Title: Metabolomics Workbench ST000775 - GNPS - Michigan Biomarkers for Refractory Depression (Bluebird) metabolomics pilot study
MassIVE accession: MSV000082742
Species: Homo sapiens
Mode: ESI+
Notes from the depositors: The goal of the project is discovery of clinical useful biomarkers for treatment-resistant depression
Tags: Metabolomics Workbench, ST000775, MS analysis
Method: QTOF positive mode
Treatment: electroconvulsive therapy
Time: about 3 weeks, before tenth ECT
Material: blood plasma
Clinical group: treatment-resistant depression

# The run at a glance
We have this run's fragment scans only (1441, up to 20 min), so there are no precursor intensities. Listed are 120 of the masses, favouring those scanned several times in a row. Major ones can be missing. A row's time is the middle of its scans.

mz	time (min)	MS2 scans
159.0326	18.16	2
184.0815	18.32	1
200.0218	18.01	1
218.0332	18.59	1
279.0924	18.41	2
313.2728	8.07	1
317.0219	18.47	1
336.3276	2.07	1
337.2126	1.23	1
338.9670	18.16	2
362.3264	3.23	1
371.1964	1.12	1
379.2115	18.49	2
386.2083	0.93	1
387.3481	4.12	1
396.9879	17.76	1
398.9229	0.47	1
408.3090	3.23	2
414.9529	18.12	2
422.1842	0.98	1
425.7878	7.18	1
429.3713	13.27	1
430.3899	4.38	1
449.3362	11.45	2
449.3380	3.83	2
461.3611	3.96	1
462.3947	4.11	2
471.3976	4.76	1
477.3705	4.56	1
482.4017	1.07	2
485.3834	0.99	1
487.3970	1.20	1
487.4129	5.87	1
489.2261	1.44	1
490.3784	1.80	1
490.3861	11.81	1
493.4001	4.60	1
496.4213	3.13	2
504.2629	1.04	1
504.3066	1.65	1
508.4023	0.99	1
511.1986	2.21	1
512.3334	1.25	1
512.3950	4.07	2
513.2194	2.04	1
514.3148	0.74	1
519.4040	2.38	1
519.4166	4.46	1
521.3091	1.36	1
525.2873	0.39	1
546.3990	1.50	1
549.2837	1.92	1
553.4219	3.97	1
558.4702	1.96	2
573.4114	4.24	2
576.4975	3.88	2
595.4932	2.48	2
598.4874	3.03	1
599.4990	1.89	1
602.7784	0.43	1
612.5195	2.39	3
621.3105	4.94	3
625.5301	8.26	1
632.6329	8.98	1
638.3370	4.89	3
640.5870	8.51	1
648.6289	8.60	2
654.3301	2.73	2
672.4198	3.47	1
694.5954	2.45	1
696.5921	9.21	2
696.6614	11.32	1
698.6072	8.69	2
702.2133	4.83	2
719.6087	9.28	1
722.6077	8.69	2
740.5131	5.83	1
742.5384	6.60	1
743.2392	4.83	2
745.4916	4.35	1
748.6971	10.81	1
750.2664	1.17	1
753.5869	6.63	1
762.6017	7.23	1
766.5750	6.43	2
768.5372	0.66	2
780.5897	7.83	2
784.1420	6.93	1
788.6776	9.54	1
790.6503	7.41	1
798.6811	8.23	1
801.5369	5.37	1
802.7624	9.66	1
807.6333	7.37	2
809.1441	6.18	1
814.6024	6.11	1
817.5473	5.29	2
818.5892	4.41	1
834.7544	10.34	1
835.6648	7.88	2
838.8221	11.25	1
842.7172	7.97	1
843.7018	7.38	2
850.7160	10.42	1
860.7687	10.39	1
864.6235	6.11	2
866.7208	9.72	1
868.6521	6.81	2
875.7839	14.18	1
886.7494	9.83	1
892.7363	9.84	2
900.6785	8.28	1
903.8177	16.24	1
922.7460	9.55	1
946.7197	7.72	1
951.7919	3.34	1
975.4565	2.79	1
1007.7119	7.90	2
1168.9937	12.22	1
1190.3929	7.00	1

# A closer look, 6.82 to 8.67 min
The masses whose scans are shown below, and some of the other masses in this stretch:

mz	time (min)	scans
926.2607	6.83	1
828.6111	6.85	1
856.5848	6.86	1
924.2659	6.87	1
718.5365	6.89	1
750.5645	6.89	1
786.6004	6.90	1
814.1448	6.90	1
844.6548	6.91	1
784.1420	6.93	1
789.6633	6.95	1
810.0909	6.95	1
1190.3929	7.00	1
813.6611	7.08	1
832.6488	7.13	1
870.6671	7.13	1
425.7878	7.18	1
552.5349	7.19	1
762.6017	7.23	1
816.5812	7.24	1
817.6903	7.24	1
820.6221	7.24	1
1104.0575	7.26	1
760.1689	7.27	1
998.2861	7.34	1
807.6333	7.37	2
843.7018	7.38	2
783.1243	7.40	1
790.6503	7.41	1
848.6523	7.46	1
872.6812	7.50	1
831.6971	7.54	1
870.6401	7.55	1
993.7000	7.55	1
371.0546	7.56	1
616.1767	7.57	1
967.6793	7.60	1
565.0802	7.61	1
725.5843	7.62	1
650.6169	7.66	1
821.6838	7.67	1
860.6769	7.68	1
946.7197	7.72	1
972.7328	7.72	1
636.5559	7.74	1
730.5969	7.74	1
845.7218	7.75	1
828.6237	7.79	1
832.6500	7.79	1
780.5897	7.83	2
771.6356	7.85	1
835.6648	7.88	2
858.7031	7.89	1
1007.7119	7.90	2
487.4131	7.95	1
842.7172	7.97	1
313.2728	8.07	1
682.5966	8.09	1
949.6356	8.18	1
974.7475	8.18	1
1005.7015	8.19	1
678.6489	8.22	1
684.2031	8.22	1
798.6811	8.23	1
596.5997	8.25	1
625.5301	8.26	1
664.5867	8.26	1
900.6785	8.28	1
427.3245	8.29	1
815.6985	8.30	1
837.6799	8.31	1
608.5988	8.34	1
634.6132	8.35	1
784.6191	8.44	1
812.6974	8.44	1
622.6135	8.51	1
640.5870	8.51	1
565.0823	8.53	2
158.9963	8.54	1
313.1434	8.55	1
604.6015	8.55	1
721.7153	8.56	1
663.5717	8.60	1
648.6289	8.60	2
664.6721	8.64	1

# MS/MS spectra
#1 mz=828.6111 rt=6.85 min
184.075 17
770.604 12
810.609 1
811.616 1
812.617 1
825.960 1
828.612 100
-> A weak lead: PC 38:3;O, C46H86NO9P, [M+H]+. Estimated probability 0.65.
Annotated peaks:
  828.612: C46H87NO9P+ precursor
  770.604: C44H85NO7P+
  184.075: C5H15NO4P+

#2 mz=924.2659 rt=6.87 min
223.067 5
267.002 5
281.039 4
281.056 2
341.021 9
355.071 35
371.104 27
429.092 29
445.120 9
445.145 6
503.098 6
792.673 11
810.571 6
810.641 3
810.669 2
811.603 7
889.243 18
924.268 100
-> Reads as siloxane background ion. Estimated probability 0.95.

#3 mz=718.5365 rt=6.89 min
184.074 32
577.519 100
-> Tentative composition C39H77NO8P+. Estimated probability 0.81.
Annotated peaks:
  577.519: C37H69O4+
  184.074: C5H15NO4P+

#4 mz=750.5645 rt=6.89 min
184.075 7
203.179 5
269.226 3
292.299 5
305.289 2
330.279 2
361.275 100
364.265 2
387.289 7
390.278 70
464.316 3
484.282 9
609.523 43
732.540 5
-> Tentative composition C40H81NO9P+. Estimated probability 0.73.
Annotated peaks:
  609.523: C34H74O6P+
  387.289: C25H39O3+
  361.275: C23H37O3+
  292.299: C20H38N+
  203.179: C15H23+
  184.075: C12H10NO+

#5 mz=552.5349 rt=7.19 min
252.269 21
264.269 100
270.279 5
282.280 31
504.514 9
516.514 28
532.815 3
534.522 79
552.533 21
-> Fragments are those of a ceramide. Mass fits Cer 18:1;O2/17:0, C35H69NO3, as [M+H]+.
Annotated peaks:
  552.533: C35H70NO3+ precursor
  516.514: C35H66NO+
  504.514: C34H66NO+
  282.280: C18H36NO+
  270.279: C17H36NO+
  264.269: C18H34N+
  252.269: C17H34N+

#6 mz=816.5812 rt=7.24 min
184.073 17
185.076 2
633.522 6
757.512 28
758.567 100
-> Likely formula C46H84NO7P ([M+Na]+, ion C46H84NNaO7P+). Estimated probability 0.76.
Annotated peaks:
  758.567: C46H79O6P+•
  757.512: C43H75NaO7P+

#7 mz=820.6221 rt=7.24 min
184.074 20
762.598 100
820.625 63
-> Probably PC O-40:6, C48H86NO7P, as [M+H]+. Estimated probability 0.81.
Annotated peaks:
  820.625: C48H87NO7P+ precursor
  762.598: C46H83O6P+•
  184.074: C5H15NO4P+

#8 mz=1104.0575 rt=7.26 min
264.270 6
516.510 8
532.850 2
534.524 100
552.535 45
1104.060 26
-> Elutes with scan 5, and the two masses fit one molecule, C35H69NO3, as [M+H]+ there and [2M+H]+ here. So this ion is probably C70H139N2O6+.

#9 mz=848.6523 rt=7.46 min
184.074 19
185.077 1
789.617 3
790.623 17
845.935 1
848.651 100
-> Level 3: PC O-42:6 | C50H90NO7P | [M+H]+.
Annotated peaks:
  848.651: C50H91NO7P+ precursor
  790.623: C48H87O6P+•
  789.617: C48H86O6P+
  184.074: C5H15NO4P+

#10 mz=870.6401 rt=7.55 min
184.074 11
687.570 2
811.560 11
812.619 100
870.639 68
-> Appears at about the same time as scan 9, and together they fit one molecule, C50H90NO7P, as [M+H]+ there and [M+Na]+ here. That would make the ion C50H90NNaO7P+.

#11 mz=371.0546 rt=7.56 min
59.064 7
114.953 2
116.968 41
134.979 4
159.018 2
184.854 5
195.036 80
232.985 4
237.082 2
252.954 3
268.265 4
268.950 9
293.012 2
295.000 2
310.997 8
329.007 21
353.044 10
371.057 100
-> Reads as metal adduct ion. Estimated probability 0.78.

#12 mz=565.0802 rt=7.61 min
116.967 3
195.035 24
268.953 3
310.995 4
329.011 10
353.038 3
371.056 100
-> Candidate ion formulas, none certain: C27H22N2O8PS+ 0.08.

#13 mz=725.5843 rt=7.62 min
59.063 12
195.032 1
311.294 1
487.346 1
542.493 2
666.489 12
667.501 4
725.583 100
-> Tentative composition C45H77N2O5+. This ion alone may not settle the call.

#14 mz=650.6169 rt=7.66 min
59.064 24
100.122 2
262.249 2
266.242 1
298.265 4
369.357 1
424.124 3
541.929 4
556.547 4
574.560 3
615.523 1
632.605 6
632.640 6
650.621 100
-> Reads as inorganic or metal-containing ion. This scan alone may not settle the call. Estimated probability 0.78.

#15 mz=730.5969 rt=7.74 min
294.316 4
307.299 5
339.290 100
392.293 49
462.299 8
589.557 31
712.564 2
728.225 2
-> Candidate ion formulas, none certain: C45H80NO6+ 0.65. If right, neutral C45H76O6, [M+NH4]+. Assuming C45H80NO6+: fragment formulas: 589.557 C39H73O3+, 339.290 C21H39O3+, 307.299 C21H39O+.

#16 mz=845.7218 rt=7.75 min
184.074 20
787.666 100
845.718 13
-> Tentative composition C48H97N2O9+. This ion alone may not settle the call. Estimated probability 0.70.
Annotated peaks:
  845.718: C48H97N2O9+ precursor
  787.666: C46H91O9+

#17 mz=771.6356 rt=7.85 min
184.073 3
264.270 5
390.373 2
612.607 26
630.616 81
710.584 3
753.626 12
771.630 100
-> Neutral losses: H2O to 753.626, C2H8NO4P to 630.616.

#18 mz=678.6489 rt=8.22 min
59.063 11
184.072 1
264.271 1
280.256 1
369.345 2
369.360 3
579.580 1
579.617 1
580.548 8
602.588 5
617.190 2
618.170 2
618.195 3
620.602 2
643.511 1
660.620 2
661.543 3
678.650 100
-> Reads as inorganic or metal-containing ion. This scan alone may not settle the call. Estimated probability 0.75.

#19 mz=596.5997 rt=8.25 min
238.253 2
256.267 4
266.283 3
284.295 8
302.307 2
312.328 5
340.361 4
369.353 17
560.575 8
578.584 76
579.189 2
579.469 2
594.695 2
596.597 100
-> Tentative composition C38H78NO3+. This ion alone may not settle the call.

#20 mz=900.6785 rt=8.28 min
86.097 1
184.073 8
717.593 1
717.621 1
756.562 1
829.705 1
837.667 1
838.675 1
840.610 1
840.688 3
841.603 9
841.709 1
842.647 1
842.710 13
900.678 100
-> The ion is C52H96NNaO7P+.

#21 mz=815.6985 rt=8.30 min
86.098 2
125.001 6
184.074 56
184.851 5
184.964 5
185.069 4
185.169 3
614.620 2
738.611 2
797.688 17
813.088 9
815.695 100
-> SM 42:1;O2, C47H95N2O6P, [M+H]+; sphingomyelin by its class-specific fragments. Only the total of carbons and double bonds is known.
Annotated peaks:
  815.695: C47H96N2O6P+ precursor
  797.688: C47H94N2O5P+
  185.069: C4H14N2O4P+
  184.074: C5H15NO4P+
  125.001: C2H6O4P+

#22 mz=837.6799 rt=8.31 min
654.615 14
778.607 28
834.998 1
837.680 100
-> Appears at about the same time as scan 21, and together they fit one molecule, C47H95N2O6P, as [M+H]+ there and [M+Na]+ here. Probably SM 42:1;O2, C47H95N2O6P, as [M+Na]+. Estimated probability 0.84.
Annotated peaks:
  837.680: C47H95N2NaO6P+ precursor
  778.607: C44H86NNaO6P+

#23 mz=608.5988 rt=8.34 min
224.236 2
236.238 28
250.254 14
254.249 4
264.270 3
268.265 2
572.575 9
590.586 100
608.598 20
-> A weak lead: Cer 39:1;O2, C39H77NO3, [M+H]+. Estimated probability 0.62.
Annotated peaks:
  608.598: C39H78NO3+ precursor
  590.586: C39H76NO2+
  572.575: C39H74NO+
  254.249: C16H32NO+
  250.254: C17H32N+
  236.238: C16H30N+

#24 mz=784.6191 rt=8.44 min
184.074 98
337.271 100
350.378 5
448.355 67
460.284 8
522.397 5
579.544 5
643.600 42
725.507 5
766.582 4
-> The ion is C45H87NO7P+. Estimated probability 0.97.
Annotated peaks:
  460.284: C23H43NO6P+
  448.355: C24H51NO4P+
  350.378: C24H48N+
  184.074: C5H15NO4P+

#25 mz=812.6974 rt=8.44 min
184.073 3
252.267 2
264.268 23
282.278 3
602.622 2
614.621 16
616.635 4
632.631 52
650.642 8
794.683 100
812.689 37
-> The ion is C48H94NO8+.

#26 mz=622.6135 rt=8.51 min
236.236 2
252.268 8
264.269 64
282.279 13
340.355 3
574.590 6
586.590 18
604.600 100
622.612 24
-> ceramide; Cer 18:1;O2/22:0; C40H79NO3; [M+H]+.
Annotated peaks:
  622.612: C40H80NO3+ precursor
  282.279: C18H36NO+
  264.269: C18H34N+
  252.268: C17H34N+

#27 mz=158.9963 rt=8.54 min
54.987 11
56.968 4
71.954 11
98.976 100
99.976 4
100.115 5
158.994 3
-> Reads as inorganic or metal-containing ion. Estimated probability 0.80.

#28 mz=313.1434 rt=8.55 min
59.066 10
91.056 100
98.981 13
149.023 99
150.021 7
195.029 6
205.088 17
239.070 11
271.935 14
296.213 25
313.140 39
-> Tentative composition C19H21O4+. This scan alone may not settle the call.

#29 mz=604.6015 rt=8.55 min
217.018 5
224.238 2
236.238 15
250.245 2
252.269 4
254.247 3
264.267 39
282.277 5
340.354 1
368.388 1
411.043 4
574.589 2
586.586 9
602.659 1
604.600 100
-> Appears at about the same time as scan 26, and together they fit one molecule, C40H79NO3, as [M+H]+ there and [M+H-H2O]+ here. That would make the ion C40H78NO2+.

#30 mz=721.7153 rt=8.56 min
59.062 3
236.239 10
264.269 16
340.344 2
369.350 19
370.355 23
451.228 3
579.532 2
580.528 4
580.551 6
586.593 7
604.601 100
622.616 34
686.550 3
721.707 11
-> Candidate ion formulas, none certain: C46H93N2O3+ 0.29.

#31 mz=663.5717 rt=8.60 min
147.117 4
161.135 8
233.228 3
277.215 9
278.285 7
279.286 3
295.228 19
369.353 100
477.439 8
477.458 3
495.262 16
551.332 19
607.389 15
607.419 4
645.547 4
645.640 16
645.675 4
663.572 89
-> Likely formula C45H74O3 ([M+H]+, ion C45H75O3+). Estimated probability 0.95.
Annotated peaks:
  663.572: C45H75O3+ precursor
  369.353: C27H45+
  295.228: C18H31O3+
  147.117: C11H15+

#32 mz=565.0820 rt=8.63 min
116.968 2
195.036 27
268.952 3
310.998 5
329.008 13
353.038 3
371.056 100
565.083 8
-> Candidate ion formulas, none certain: C27H22N2O8PS+ 0.20.

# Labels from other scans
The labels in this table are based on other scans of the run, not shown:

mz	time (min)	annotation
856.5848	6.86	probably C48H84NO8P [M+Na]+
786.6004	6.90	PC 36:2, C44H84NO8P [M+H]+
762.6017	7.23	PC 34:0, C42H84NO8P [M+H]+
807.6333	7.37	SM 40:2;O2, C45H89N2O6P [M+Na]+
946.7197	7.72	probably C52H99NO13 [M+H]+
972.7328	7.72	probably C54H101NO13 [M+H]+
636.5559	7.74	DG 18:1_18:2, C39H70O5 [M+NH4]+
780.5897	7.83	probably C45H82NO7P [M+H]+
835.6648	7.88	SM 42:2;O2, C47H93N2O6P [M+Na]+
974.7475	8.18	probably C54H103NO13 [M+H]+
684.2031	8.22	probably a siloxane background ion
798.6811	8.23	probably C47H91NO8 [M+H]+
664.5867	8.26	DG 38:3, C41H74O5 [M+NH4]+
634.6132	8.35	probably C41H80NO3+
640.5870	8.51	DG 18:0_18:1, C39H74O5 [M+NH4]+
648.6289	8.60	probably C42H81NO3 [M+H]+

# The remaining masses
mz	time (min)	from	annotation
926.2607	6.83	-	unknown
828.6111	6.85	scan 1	tentatively PC 38:3;O, C46H86NO9P [M+H]+
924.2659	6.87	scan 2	probably a siloxane background ion
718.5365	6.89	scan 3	tentatively C39H77NO8P+
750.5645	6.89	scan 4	tentatively C40H81NO9P+
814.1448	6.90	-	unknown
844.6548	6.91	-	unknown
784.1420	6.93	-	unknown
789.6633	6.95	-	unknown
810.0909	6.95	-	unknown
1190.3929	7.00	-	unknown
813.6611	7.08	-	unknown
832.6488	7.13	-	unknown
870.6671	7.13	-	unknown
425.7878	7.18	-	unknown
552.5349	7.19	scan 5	Cer 18:1;O2/17:0, C35H69NO3 [M+H]+
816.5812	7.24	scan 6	probably C46H84NO7P [M+Na]+
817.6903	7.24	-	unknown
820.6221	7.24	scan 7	likely PC O-40:6, C48H86NO7P [M+H]+
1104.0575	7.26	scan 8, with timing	probably [2M+H]+ of the molecule that gives 552.5349 (Cer 18:1;O2/17:0)
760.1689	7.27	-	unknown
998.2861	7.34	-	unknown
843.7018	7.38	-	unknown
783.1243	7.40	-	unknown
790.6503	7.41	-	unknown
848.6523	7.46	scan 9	PC O-42:6, C50H90NO7P [M+H]+
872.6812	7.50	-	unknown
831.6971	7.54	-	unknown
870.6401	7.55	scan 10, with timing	probably [M+Na]+ of the molecule that gives 848.6523 (PC O-42:6)
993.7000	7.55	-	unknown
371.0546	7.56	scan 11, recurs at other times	probably a metal adduct ion (perhaps background, or a peak's tail)
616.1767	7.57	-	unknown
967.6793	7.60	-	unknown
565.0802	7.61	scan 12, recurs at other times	unknown (perhaps background, or a peak's tail)
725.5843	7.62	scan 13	tentatively C45H77N2O5+
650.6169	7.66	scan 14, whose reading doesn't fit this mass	unknown
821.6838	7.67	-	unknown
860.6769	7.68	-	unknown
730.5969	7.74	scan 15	unknown
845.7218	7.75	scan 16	tentatively C48H97N2O9+
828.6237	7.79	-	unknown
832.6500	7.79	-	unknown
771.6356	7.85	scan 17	unknown
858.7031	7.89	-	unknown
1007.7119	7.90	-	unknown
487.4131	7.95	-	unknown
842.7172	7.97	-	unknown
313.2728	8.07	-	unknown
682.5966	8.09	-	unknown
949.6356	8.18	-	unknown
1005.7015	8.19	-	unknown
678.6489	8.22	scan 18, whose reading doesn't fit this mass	unknown
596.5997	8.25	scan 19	tentatively C38H78NO3+
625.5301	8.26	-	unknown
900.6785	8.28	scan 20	probably C52H96NNaO7P+
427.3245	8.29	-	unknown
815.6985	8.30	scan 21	SM 42:1;O2, C47H95N2O6P [M+H]+
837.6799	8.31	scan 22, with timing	probably [M+Na]+ of the molecule that gives 815.6985 (SM 42:1;O2)
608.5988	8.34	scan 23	tentatively Cer 39:1;O2, C39H77NO3 [M+H]+
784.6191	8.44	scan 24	C45H87NO7P+
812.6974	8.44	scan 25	probably C48H94NO8+
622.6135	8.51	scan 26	Cer 18:1;O2/22:0, C40H79NO3 [M+H]+
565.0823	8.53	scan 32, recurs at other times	unknown (perhaps background, or a peak's tail)
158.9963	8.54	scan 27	probably an inorganic or metal-containing ion
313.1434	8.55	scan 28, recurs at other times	tentatively C19H21O4+ (perhaps background, or a peak's tail)
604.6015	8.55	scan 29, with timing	probably [M+H-H2O]+ of the molecule that gives 622.6135 (Cer 18:1;O2/22:0)
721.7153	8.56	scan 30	unknown
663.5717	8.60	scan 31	probably C45H74O3 [M+H]+
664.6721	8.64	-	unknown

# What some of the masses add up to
- At 7.19 min, 2 masses probably come from one molecule, Cer 18:1;O2/17:0 (C35H69NO3): 552.5349 [M+H]+ and 1104.0575 [2M+H]+.
- At 7.46 min, 2 masses probably come from one molecule, PC O-42:6 (C50H90NO7P): 848.6523 [M+H]+ and 870.6401 [M+Na]+.
- At 8.30 min, 2 masses probably come from one molecule, SM 42:1;O2 (C47H95N2O6P): 815.6985 [M+H]+ and 837.6799 [M+Na]+.
- At 8.51 min, 2 masses probably come from one molecule, Cer 18:1;O2/22:0 (C40H79NO3): 622.6135 [M+H]+ and 604.6015 [M+H-H2O]+.